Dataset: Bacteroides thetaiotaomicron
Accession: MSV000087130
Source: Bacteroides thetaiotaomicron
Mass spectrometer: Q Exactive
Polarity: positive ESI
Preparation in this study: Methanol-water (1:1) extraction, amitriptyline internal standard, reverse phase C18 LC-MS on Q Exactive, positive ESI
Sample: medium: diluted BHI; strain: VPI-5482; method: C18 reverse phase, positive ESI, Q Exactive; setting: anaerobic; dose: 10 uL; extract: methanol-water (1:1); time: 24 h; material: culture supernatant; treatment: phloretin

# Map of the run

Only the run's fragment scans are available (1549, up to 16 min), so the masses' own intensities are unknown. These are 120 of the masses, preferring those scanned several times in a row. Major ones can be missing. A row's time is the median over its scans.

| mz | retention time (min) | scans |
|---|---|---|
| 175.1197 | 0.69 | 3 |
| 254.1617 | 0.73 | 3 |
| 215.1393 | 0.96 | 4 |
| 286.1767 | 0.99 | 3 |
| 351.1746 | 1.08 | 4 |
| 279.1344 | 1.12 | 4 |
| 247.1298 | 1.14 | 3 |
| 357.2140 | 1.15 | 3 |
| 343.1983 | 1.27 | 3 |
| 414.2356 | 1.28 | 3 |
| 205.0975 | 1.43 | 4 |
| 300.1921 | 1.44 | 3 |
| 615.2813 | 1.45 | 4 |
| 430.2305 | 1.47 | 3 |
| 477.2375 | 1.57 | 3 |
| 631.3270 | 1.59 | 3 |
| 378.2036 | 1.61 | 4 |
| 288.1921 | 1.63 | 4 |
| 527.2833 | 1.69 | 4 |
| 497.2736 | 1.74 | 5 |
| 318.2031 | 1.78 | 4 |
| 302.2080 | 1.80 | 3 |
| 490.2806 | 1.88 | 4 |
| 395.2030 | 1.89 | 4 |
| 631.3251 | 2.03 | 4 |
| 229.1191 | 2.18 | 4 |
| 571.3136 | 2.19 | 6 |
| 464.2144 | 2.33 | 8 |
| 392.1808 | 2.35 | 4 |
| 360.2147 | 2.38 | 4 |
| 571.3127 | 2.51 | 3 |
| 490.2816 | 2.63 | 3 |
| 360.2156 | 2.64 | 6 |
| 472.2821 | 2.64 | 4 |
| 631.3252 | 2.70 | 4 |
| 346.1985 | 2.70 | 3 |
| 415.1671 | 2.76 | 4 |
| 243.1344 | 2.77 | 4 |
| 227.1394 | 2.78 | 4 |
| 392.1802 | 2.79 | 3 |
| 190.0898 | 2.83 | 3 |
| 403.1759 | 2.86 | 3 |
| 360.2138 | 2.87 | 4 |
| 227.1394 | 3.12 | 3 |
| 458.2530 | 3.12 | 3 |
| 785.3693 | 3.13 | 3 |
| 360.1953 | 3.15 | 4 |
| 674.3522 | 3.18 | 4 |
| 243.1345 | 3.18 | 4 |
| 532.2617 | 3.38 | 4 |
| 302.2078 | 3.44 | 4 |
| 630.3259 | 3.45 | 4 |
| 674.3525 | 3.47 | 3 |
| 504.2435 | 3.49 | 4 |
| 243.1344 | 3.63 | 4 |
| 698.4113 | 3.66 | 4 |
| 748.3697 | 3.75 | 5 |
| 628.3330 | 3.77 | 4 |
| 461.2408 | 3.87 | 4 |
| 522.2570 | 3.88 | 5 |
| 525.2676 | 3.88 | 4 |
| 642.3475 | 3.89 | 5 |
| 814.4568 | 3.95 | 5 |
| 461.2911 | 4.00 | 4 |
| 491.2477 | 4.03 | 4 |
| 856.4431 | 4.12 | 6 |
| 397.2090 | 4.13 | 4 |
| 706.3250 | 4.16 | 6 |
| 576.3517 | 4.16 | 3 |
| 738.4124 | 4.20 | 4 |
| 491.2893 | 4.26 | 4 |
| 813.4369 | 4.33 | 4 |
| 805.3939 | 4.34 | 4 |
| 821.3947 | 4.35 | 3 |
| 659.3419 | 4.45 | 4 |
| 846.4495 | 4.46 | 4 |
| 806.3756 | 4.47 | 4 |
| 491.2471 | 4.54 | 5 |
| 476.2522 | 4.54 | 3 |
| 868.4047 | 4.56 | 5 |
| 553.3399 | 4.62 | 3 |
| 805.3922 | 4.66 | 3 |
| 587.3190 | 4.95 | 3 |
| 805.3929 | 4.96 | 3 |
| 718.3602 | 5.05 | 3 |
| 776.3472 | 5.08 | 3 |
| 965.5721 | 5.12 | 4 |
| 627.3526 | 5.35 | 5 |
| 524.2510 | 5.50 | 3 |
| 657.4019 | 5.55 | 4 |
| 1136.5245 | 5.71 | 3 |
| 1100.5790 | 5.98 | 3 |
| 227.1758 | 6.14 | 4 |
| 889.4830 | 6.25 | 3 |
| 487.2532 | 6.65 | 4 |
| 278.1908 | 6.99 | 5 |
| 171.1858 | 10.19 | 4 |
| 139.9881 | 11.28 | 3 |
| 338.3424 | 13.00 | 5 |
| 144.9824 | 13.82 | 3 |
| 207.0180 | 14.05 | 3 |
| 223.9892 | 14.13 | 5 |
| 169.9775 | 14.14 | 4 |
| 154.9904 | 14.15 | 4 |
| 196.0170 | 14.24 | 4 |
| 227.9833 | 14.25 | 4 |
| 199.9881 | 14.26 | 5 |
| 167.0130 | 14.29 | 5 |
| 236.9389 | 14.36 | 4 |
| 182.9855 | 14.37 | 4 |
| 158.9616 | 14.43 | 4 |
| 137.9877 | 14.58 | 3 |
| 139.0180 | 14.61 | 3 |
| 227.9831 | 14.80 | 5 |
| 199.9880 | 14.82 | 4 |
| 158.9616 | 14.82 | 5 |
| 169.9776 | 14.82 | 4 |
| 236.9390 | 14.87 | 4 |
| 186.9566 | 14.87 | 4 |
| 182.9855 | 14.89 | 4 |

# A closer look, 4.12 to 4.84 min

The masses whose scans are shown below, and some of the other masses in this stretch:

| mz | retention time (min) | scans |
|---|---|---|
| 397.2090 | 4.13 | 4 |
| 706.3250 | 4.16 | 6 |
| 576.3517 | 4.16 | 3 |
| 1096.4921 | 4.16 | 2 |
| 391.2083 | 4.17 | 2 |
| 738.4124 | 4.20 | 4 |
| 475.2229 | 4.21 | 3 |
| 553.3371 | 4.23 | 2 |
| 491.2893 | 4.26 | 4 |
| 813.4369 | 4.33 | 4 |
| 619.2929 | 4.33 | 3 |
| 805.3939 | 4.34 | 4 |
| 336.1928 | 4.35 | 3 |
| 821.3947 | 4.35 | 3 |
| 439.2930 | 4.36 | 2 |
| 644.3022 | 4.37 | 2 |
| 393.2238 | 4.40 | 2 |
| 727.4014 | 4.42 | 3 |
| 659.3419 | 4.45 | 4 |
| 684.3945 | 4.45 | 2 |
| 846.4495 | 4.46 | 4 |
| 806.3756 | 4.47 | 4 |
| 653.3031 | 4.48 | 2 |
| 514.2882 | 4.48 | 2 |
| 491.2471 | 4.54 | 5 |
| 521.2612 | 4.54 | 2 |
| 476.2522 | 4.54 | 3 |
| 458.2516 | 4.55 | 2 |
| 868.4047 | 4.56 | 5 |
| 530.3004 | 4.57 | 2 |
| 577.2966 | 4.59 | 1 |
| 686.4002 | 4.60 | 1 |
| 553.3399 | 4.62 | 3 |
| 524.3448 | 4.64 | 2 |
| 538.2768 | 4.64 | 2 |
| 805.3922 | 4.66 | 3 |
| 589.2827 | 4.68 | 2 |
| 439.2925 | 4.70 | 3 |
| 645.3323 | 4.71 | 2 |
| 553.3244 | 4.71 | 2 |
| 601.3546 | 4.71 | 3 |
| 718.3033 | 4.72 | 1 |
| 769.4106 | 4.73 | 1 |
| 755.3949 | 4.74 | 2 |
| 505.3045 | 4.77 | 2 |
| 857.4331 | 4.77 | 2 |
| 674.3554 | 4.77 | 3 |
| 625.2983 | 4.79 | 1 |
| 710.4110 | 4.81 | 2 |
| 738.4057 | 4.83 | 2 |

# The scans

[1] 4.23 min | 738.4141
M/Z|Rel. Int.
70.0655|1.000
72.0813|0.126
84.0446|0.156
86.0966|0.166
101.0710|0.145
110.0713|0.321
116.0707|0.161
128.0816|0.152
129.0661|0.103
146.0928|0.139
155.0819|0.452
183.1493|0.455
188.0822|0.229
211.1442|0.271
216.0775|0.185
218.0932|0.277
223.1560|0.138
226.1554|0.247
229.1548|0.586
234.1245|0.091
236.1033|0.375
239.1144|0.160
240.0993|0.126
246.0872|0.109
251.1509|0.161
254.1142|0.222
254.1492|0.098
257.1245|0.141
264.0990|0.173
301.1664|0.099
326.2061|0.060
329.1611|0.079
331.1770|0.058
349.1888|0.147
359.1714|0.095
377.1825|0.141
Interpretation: C33H56N9O10+; most likely C33H55N9O10 as [M+H]+. No structure assigned. A better scan would help confirm this.
Fragment ions:
326.2061: C12H24N9O2+
301.1664: C16H21N4O2+
254.1142: C11H16N3O4+
251.1509: C12H19N4O2+
246.0872: C12H12N3O3+
239.1144: C10H15N4O3+
236.1033: C11H14N3O3+
234.1245: C12H16N3O2+
229.1548: C11H21N2O3+
226.1554: C11H20N3O2+
223.1560: C11H19N4O+
218.0932: C11H12N3O2+
216.0775: C11H10N3O2+
211.1442: C11H19N2O2+
188.0822: C10H10N3O+
183.1493: C10H19N2O+
155.0819: C7H11N2O2+
146.0928: C5H12N3O2+
129.0661: C5H9N2O2+
128.0816: C5H10N3O+
116.0707: C5H10NO2+
110.0713: C5H8N3+
101.0710: C4H9N2O+
86.0966: C5H12N+
84.0446: C4H6NO+
72.0813: C4H10N+
70.0655: C4H8N+

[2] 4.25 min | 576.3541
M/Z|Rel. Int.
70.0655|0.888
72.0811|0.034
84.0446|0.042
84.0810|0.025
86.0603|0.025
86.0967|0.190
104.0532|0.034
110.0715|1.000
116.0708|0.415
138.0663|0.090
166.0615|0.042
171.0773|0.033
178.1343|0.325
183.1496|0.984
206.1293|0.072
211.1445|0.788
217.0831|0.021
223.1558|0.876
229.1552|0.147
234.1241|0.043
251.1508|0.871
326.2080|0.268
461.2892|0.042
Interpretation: C28H46N7O6+; most likely C28H45N7O6 as [M+H]+. No structure assigned. A better scan would help confirm this.
Possible structures for C28H45N7O6 [M+H]+ (probability):
0.24 CC(C)CC(NC(=O)C1CCCN1C(=O)C(CC(C)C)NC(=O)C(N)Cc1cnc[nH]1)C(=O)N1CCCC1C(=O)O
0.03 CC(C)CC(N)C(=O)NC(Cc1cnc[nH]1)C(=O)N1CCCC1C(=O)NC(CC(C)C)C(=O)N1CCCC1C(=O)O (in silico)
0.73 other
Fragment ions:
251.1508: C12H19N4O2+
234.1241: C12H16N3O2+
229.1552: C11H21N2O3+
223.1558: C11H19N4O+
211.1445: C11H19N2O2+
206.1293: C11H16N3O+
183.1496: C10H19N2O+
178.1343: C10H16N3+
166.0615: C7H8N3O2+
138.0663: C6H8N3O+
116.0708: C5H10NO2+
110.0715: C5H8N3+
86.0967: C5H12N+
84.0446: C4H6NO+
70.0655: C4H8N+

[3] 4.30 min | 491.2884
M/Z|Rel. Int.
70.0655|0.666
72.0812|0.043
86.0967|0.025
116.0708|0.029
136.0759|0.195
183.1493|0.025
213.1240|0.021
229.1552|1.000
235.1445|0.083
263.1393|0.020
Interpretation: Tentative composition C25H39N4O6+.
Fragment ions:
235.1445: C13H19N2O2+
229.1552: C11H21N2O3+
136.0759: C8H10NO+
72.0812: C4H10N+
70.0655: C4H8N+

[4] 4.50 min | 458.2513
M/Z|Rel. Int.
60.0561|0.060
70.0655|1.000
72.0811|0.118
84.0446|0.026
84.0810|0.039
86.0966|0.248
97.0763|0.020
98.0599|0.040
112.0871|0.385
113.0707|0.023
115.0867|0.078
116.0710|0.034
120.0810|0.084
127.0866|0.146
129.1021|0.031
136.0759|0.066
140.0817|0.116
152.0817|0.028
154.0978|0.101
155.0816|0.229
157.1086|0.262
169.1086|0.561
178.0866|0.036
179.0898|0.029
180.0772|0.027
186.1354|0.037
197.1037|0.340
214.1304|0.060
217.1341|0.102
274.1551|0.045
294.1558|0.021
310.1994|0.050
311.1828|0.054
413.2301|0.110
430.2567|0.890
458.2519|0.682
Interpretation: Tentative composition C22H32N7O4+.
Possible structures for C22H31N7O4 [M+H]+ (probability):
0.08 N=C(N)NCCCC1NC(=O)CNC(=O)C2CCCN2C(=O)C(Cc2ccccc2)NC1=O (in silico)
0.04 N=C(N)NCCCC1NC(=O)C(Cc2ccccc2)NC(=O)C2CCCN2C(=O)CNC1=O (in silico)
0.88 other
Fragment ions:
458.2519: precursor
430.2567: C21H32N7O3+ loss of CO
413.2301: C21H29N6O3+ loss of CH3NO
311.1828: C13H23N6O3+
310.1994: C13H24N7O2+
274.1551: C15H20N3O2+
217.1341: C13H17N2O+
214.1304: C8H16N5O2+
197.1037: C8H13N4O2+
169.1086: C7H13N4O+
157.1086: C6H13N4O+
155.0816: C7H11N2O2+
154.0978: C7H12N3O+
140.0817: C6H10N3O+
136.0759: C8H10NO+
127.0866: C6H11N2O+
120.0810: C8H10N+
115.0867: C5H11N2O+
112.0871: C5H10N3+
86.0966: C5H12N+
72.0811: C4H10N+
70.0655: C4H8N+

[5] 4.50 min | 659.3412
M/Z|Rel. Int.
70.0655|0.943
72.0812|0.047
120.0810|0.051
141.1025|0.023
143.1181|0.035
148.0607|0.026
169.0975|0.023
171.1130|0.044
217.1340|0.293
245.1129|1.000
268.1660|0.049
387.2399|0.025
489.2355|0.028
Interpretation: [M+H]+ of C32H46N6O9; probably CC(NC(=O)C(N)C(C)C)C(=O)N1CCCC1C(=O)NC(Cc1ccccc1)C(=O)N1CCCC1C(=O)NC(CCC(=O)O)C(=O)O or a near isomer.
Fragment ions:
268.1660: C13H22N3O3+
245.1129: C10H17N2O5+
217.1340: C13H17N2O+
171.1130: C8H15N2O2+
120.0810: C8H10N+
72.0812: C4H10N+
70.0655: C4H8N+

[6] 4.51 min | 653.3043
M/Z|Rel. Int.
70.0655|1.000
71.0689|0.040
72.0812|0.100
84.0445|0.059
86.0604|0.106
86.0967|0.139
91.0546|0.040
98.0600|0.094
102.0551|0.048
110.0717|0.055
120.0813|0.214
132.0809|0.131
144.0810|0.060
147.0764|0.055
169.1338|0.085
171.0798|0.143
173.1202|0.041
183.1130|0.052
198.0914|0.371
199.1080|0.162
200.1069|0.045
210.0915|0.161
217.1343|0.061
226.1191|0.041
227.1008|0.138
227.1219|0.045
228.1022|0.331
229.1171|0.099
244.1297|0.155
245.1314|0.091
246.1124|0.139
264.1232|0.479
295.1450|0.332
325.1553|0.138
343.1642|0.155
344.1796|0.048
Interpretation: C30H45N4O12+; most likely C30H44N4O12 as [M+H]+. No structure assigned.
Possible structures for C30H44N4O12 [M+H]+ (probability):
0.12 CC(C)C(NC(=O)C(CCC(=O)O)NC(=O)C1CCCN1C(=O)C(Cc1ccccc1)NCC(=O)C(O)C(O)C(O)CO)C(=O)O (in silico)
0.88 other
Fragment ions:
343.1642: C16H25NO7+•
325.1553: C19H21N2O3+
295.1450: C18H19N2O2+
264.1232: C14H18NO4+
246.1124: C14H16NO3+
244.1297: C10H18N3O4+
228.1022: C14H14NO2+
226.1191: C10H16N3O3+
217.1343: C13H17N2O+
210.0915: C14H12NO+
200.1069: C13H14NO+
199.1080: C9H15N2O3+
198.0914: C13H12NO+
183.1130: C9H15N2O2+
169.1338: C9H17N2O+
147.0764: C5H11N2O3+
144.0810: C10H10N+
132.0809: C9H10N+
120.0813: C8H10N+
110.0717: C5H8N3+
102.0551: C4H8NO2+
98.0600: C5H8NO+
91.0546: C7H7+
86.0967: C5H12N+
86.0604: C4H8NO+
84.0445: C4H6NO+
72.0812: C4H10N+
70.0655: C4H8N+

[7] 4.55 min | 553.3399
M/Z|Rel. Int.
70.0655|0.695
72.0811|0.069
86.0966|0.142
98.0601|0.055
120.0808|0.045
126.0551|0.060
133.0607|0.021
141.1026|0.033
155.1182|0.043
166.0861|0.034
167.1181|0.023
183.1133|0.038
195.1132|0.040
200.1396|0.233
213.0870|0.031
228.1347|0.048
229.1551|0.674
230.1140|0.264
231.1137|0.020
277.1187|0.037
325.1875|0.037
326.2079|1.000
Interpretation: By mass alone: 126.0551 C6H8NO2+, 98.0601 C5H8NO+, 86.0966 C5H12N+, 72.0811 C4H10N+, 70.0655 C4H8N+. Ranked ion formulas (unconfirmed): C31H45N4O5+, score 0.24. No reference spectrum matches.

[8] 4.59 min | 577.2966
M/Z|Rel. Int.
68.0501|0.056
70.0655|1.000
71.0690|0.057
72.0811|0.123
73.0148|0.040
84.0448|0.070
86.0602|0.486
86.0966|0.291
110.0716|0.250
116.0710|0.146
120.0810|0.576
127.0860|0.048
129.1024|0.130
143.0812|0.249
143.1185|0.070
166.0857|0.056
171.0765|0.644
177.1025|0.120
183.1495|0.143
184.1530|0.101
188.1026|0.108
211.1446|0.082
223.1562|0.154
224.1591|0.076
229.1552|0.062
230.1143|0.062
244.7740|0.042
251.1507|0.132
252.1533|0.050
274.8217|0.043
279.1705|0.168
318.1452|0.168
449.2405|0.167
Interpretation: By mass alone: 171.0765 C7H11N2O3+, 143.1185 C7H15N2O+, 143.0812 C6H11N2O2+, 129.1024 C6H13N2O+, 120.0810 C8H10N+, 116.0710 C5H10NO2+, 110.0716 C5H8N3+, 86.0966 C5H12N+, 86.0602 C4H8NO+, 84.0448 C4H6NO+, 72.0811 C4H10N+, 70.0655 C4H8N+, 68.0501 C4H6N+. Ranked ion formulas (unconfirmed): C25H42N6NaO8+, score 0.09. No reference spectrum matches.

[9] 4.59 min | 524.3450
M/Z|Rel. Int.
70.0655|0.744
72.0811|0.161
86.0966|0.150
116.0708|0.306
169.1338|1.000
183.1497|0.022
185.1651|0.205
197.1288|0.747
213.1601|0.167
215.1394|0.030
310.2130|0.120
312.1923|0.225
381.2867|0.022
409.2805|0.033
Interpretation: Tentatively CC(C)CC(NC(=O)C(N)C(C)C)C(=O)N1CCCC1C(=O)NC(C(=O)N1CCCC1C(=O)O)C(C)C or a related isomer (C26H45N5O6, [M+H]+).
Fragment ions:
312.1923: C15H26N3O4+
310.2130: C16H28N3O3+
213.1601: C11H21N2O2+
197.1288: C10H17N2O2+
185.1651: C10H21N2O+
169.1338: C9H17N2O+
116.0708: C5H10NO2+
86.0966: C5H12N+
72.0811: C4H10N+
70.0655: C4H8N+

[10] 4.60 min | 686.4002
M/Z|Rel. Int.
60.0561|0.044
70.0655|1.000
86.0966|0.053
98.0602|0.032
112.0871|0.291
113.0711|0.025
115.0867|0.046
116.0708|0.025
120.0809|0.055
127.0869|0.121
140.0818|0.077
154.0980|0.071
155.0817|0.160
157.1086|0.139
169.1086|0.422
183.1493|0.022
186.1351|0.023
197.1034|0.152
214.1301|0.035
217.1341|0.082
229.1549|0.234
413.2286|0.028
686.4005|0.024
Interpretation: Tentative composition C33H52N9O7+.
Fragment ions:
686.4005: precursor
229.1549: C11H21N2O3+
217.1341: C13H17N2O+
197.1034: C8H13N4O2+
169.1086: C7H13N4O+
157.1086: C6H13N4O+
155.0817: C7H11N2O2+
154.0980: C7H12N3O+
140.0818: C6H10N3O+
127.0869: C6H11N2O+
120.0809: C8H10N+
115.0867: C5H11N2O+
112.0871: C5H10N3+
86.0966: C5H12N+
70.0655: C4H8N+

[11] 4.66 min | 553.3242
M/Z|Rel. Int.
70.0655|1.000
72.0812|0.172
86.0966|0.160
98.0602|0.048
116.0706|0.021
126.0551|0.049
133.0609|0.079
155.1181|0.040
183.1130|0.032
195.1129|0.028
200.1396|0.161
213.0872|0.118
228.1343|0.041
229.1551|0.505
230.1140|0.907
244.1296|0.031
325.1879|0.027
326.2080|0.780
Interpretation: By mass alone: 86.0966 C5H12N+, 72.0812 C4H10N+, 70.0655 C4H8N+. Ranked ion formulas (unconfirmed): C27H45N4O8+, score 0.33. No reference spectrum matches.

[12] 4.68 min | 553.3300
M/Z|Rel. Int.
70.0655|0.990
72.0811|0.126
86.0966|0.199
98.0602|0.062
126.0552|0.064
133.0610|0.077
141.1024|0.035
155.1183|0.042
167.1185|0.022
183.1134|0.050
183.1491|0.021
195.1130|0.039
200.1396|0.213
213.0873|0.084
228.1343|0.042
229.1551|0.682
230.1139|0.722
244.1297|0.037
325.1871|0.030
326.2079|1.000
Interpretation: By mass alone: 126.0552 C6H8NO2+, 98.0602 C5H8NO+, 86.0966 C5H12N+, 72.0811 C4H10N+, 70.0655 C4H8N+. No formula scored well. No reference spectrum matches.

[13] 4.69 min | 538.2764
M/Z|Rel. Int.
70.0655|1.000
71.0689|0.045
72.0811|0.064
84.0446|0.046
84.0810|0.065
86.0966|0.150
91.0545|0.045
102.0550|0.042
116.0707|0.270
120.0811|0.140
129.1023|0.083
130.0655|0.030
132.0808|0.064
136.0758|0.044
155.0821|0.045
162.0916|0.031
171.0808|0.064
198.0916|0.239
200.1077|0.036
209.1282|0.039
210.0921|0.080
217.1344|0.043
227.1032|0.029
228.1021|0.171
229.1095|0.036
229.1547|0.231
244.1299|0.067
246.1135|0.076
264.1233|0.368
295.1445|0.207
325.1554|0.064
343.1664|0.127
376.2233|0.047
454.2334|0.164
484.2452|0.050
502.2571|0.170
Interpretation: Tentative composition C26H40N3O9+.
Possible structures for C26H39N3O9 [M+H]+ (probability):
0.06 CC(C)CC(NC(=O)C1CCCN1C(=O)C(Cc1ccccc1)NCC(=O)C(O)C(O)C(O)CO)C(=O)O (in silico)
0.05 CCC(C)C(NC(=O)C1CCCN1C(=O)C(Cc1ccccc1)NCC(=O)C(O)C(O)C(O)CO)C(=O)O (in silico)
0.89 other
Fragment ions:
502.2571: C26H36N3O7+ loss of 2 H2O
484.2452: C26H34N3O6+ loss of 3 H2O
454.2334: C25H32N3O5+
376.2233: C20H30N3O4+
343.1664: C19H23N2O4+
295.1445: C18H19N2O2+
264.1233: C14H18NO4+
246.1135: C14H16NO3+
244.1299: C10H18N3O4+
229.1547: C11H21N2O3+
228.1021: C14H14NO2+
217.1344: C13H17N2O+
210.0921: C14H12NO+
198.0916: C13H12NO+
171.0808: C12H11O+
155.0821: C7H11N2O2+
136.0758: C8H10NO+
132.0808: C9H10N+
129.1023: C6H13N2O+
120.0811: C8H10N+
116.0707: C5H10NO2+
102.0550: C4H8NO2+
91.0545: C7H7+
86.0966: C5H12N+
84.0810: C5H10N+
84.0446: C4H6NO+
72.0811: C4H10N+
70.0655: C4H8N+

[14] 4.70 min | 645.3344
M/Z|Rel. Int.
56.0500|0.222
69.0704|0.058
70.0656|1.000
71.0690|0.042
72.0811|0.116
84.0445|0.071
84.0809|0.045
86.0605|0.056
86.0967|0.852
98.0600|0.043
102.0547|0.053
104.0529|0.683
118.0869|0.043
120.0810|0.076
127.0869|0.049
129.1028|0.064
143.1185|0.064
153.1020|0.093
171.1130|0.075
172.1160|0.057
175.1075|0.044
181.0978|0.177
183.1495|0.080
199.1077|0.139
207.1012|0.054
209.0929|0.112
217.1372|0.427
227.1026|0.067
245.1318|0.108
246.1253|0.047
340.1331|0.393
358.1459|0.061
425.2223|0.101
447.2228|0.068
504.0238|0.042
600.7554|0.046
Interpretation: By mass alone: 171.1130 C8H15N2O2+, 143.1185 C7H15N2O+, 129.1028 C6H13N2O+, 120.0810 C8H10N+, 102.0547 C4H8NO2+, 86.0967 C5H12N+, 86.0605 C4H8NO+, 84.0445 C4H6NO+, 72.0811 C4H10N+, 70.0656 C4H8N+, 69.0704 C5H9+, 56.0500 C3H6N+. No formula scored well. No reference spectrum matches.

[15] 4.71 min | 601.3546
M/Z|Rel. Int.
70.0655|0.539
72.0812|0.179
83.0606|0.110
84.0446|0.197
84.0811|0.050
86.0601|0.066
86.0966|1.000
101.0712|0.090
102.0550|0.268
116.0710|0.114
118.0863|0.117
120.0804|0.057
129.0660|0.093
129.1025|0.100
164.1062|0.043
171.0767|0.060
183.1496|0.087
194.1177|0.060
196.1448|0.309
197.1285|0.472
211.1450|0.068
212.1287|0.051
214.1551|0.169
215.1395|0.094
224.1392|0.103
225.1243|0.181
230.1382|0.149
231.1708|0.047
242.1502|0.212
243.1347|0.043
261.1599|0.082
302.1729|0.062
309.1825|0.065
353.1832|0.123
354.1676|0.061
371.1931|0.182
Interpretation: C27H49N6O9+; most likely C27H48N6O9 as [M+H]+. No structure assigned. A better scan would help confirm this.
Fragment ions:
371.1931: C16H27N4O6+
353.1832: C16H25N4O5+
261.1599: C15H21N2O2+
242.1502: C11H20N3O3+
231.1708: C11H23N2O3+
230.1382: C11H20NO4+
225.1243: C11H17N2O3+
224.1392: C11H18N3O2+
215.1395: C10H19N2O3+
214.1551: C10H20N3O2+
212.1287: C11H18NO3+
211.1450: C11H19N2O2+
197.1285: C10H17N2O2+
196.1448: C10H18N3O+
194.1177: C11H16NO2+
183.1496: C10H19N2O+
171.0767: C7H11N2O3+
129.1025: C6H13N2O+
129.0660: C5H9N2O2+
120.0804: C8H10N+
118.0863: C5H12NO2+
116.0710: C5H10NO2+
102.0550: C4H8NO2+
101.0712: C4H9N2O+
86.0966: C5H12N+
86.0601: C4H8NO+
84.0811: C5H10N+
84.0446: C4H6NO+
83.0606: C4H7N2+
72.0812: C4H10N+
70.0655: C4H8N+

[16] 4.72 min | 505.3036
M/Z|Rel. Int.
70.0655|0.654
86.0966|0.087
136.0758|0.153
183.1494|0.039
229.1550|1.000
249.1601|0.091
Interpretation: Tentatively CCC(C)C(NC(=O)C1CCCN1C(=O)C(NC(=O)C(N)Cc1ccc(O)cc1)C(C)CC)C(=O)O or a related isomer (C26H40N4O6, [M+H]+).
Fragment ions:
249.1601: C14H21N2O2+
229.1550: C11H21N2O3+
136.0758: C8H10NO+
86.0966: C5H12N+
70.0655: C4H8N+

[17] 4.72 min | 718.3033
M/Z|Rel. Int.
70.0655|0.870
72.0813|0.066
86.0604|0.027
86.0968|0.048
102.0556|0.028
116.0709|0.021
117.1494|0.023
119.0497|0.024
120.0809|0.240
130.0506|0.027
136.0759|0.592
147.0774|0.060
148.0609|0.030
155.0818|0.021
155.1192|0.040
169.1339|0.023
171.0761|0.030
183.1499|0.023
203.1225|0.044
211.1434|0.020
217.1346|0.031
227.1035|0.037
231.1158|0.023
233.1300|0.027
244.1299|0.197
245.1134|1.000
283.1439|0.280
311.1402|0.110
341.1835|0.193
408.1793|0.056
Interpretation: By mass alone: 136.0759 C8H10NO+, 120.0809 C8H10N+, 72.0813 C4H10N+, 70.0655 C4H8N+. No formula scored well. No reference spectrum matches.

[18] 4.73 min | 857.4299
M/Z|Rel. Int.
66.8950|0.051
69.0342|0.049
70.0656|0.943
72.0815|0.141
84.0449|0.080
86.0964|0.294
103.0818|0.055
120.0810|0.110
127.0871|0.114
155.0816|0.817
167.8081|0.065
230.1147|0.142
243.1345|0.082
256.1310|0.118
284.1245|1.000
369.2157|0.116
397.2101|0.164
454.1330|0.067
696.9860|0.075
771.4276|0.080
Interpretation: By mass alone: 155.0816 C7H11N2O2+, 127.0871 C6H11N2O+, 120.0810 C8H10N+, 86.0964 C5H12N+, 84.0449 C4H6NO+, 72.0815 C4H10N+, 70.0656 C4H8N+. No formula scored well. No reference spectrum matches.

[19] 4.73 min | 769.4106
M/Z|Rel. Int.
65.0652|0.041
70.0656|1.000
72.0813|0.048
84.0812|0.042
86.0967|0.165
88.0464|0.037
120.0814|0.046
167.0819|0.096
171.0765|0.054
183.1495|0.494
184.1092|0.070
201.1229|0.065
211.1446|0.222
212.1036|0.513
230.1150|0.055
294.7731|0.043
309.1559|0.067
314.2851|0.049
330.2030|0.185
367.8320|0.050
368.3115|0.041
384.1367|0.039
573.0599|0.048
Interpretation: C34H57N8O12+; most likely C34H56N8O12 as [M+H]+. No structure assigned.
Fragment ions:
314.2851: C22H36N+
230.1150: C10H12N7+
212.1036: C9H14N3O3+
211.1446: C11H19N2O2+
201.1229: C9H17N2O3+
184.1092: C8H14N3O2+
183.1495: C10H19N2O+
171.0765: C7H11N2O3+
167.0819: C8H11N2O2+
120.0814: C8H10N+
86.0967: C5H12N+
84.0812: C5H10N+
72.0813: C4H10N+
70.0656: C4H8N+

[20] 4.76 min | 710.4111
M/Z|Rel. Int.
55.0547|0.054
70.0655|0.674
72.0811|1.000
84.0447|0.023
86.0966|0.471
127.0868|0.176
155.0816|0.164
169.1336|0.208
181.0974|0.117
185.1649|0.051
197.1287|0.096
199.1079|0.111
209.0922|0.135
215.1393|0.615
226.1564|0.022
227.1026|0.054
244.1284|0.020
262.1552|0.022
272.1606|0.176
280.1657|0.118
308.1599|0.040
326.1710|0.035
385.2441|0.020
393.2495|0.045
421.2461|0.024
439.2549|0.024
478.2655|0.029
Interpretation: [M+H]+ of C33H55N7O10; probably CC(C)CC(NC(=O)C(NC(=O)C1CCCN1C(=O)C(N)CCC(=O)O)C(C)C)C(=O)NCC(=O)N1CCCC1C(=O)NC(C(=O)O)C(C)C or a near isomer.
Fragment ions:
280.1657: C14H22N3O3+
272.1606: C12H22N3O4+
227.1026: C10H15N2O4+
215.1393: C10H19N2O3+
209.0922: C10H13N2O3+
199.1079: C9H15N2O3+
197.1287: C10H17N2O2+
185.1649: C10H21N2O+
181.0974: C9H13N2O2+
169.1336: C9H17N2O+
155.0816: C7H11N2O2+
127.0868: C6H11N2O+
86.0966: C5H12N+
72.0811: C4H10N+
70.0655: C4H8N+
55.0547: C4H7+

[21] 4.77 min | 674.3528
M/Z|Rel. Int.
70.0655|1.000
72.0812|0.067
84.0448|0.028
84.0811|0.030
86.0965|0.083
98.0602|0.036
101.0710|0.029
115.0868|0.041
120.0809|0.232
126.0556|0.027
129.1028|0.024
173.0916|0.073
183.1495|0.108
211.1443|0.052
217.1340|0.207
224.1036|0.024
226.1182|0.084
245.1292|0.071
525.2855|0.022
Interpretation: Tentatively CC(C)C(NC(=O)C(CO)NC(=O)C(CCC(N)=O)NC(=O)C1CCCN1C(=O)C1CCCN1C(=O)C(N)Cc1ccccc1)C(=O)O or a related isomer (C32H47N7O9, [M+H]+).
Fragment ions:
245.1292: C14H17N2O2+
226.1182: C10H16N3O3+
217.1340: C13H17N2O+
211.1443: C11H19N2O2+
183.1495: C10H19N2O+
173.0916: C7H13N2O3+
120.0809: C8H10N+
115.0868: C5H11N2O+
86.0965: C5H12N+
72.0812: C4H10N+
70.0655: C4H8N+

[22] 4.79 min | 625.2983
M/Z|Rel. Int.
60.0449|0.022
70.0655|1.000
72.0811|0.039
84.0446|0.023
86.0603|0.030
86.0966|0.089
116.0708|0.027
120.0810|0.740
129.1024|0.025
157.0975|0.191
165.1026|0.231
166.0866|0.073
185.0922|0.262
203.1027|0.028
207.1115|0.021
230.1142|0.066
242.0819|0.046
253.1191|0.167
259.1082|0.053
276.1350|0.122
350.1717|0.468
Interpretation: Tentatively NC(=O)CCC(NC(=O)C(N)Cc1ccccc1)C(=O)N1CCCC1C(=O)NC(CO)C(=O)NC(Cc1ccccc1)C(=O)O or a related isomer (C31H40N6O8, [M+H]+).
Fragment ions:
350.1717: C17H24N3O5+
276.1350: C14H18N3O3+
259.1082: C14H15N2O3+
242.0819: C14H12NO3+
230.1142: C9H16N3O4+
185.0922: C8H13N2O3+
166.0866: C9H12NO2+
165.1026: C9H13N2O+
157.0975: C7H13N2O2+
120.0810: C8H10N+
86.0966: C5H12N+
70.0655: C4H8N+

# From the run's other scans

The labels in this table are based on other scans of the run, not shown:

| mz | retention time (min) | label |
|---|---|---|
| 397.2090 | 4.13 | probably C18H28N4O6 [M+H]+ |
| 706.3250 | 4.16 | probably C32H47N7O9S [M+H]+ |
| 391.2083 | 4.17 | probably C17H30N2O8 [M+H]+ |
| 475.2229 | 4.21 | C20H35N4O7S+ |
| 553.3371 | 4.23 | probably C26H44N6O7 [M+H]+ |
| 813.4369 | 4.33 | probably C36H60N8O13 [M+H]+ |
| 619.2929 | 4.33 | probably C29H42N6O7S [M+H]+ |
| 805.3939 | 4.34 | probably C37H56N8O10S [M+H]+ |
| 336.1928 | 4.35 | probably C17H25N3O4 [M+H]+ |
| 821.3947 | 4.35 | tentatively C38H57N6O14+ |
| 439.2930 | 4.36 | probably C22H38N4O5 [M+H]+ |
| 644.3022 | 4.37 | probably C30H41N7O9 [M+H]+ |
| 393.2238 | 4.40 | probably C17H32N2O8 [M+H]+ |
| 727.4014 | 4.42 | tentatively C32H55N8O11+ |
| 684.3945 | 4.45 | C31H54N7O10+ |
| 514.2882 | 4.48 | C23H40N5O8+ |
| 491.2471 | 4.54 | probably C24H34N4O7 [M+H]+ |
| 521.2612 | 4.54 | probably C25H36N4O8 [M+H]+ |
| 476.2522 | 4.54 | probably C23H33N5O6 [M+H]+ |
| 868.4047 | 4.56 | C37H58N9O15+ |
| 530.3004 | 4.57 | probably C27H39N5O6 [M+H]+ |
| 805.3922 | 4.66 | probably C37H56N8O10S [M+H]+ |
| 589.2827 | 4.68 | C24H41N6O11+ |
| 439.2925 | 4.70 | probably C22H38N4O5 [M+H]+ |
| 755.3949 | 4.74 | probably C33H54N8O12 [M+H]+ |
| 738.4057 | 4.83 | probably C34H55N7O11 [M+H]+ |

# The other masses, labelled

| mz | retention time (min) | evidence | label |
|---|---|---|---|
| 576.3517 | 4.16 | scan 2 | probably C28H45N7O6 [M+H]+ |
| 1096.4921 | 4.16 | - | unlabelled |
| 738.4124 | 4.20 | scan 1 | probably C33H55N9O10 [M+H]+ |
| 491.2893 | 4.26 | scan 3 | tentatively C25H39N4O6+ |
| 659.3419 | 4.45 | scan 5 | likely CC(NC(=O)C(N)C(C)C)C(=O)N1CCCC1C(=O)NC(Cc1ccccc1)C(=O)N1CCCC1C(=O)NC(CCC(=O)O)C(=O)O or an isomer, C32H46N6O9 [M+H]+ |
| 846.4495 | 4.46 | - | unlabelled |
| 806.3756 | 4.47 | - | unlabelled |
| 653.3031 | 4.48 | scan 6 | probably C30H44N4O12 [M+H]+ |
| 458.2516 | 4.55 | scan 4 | tentatively C22H32N7O4+ |
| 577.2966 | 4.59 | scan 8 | unlabelled |
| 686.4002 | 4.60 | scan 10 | tentatively C33H52N9O7+ |
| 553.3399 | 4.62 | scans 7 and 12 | unlabelled |
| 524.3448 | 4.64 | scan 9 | tentatively CC(C)CC(NC(=O)C(N)C(C)C)C(=O)N1CCCC1C(=O)NC(C(=O)N1CCCC1C(=O)O)C(C)C or an isomer, C26H45N5O6 [M+H]+ |
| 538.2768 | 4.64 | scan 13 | tentatively C26H40N3O9+ |
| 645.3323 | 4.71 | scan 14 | unlabelled |
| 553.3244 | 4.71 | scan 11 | unlabelled |
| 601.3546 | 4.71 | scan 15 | probably C27H48N6O9 [M+H]+ |
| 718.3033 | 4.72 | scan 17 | unlabelled |
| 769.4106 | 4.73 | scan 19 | probably C34H56N8O12 [M+H]+ |
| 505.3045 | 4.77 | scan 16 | tentatively CCC(C)C(NC(=O)C1CCCN1C(=O)C(NC(=O)C(N)Cc1ccc(O)cc1)C(C)CC)C(=O)O or an isomer, C26H40N4O6 [M+H]+ |
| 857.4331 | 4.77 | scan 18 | unlabelled |
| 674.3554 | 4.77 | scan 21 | tentatively CC(C)C(NC(=O)C(CO)NC(=O)C(CCC(N)=O)NC(=O)C1CCCN1C(=O)C1CCCN1C(=O)C(N)Cc1ccccc1)C(=O)O or an isomer, C32H47N7O9 [M+H]+ |
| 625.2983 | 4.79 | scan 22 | tentatively NC(=O)CCC(NC(=O)C(N)Cc1ccccc1)C(=O)N1CCCC1C(=O)NC(CO)C(=O)NC(Cc1ccccc1)C(=O)O or an isomer, C31H40N6O8 [M+H]+ |
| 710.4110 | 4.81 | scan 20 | likely CC(C)CC(NC(=O)C(NC(=O)C1CCCN1C(=O)C(N)CCC(=O)O)C(C)C)C(=O)NCC(=O)N1CCCC1C(=O)NC(C(=O)O)C(C)C or an isomer, C33H55N7O10 [M+H]+ |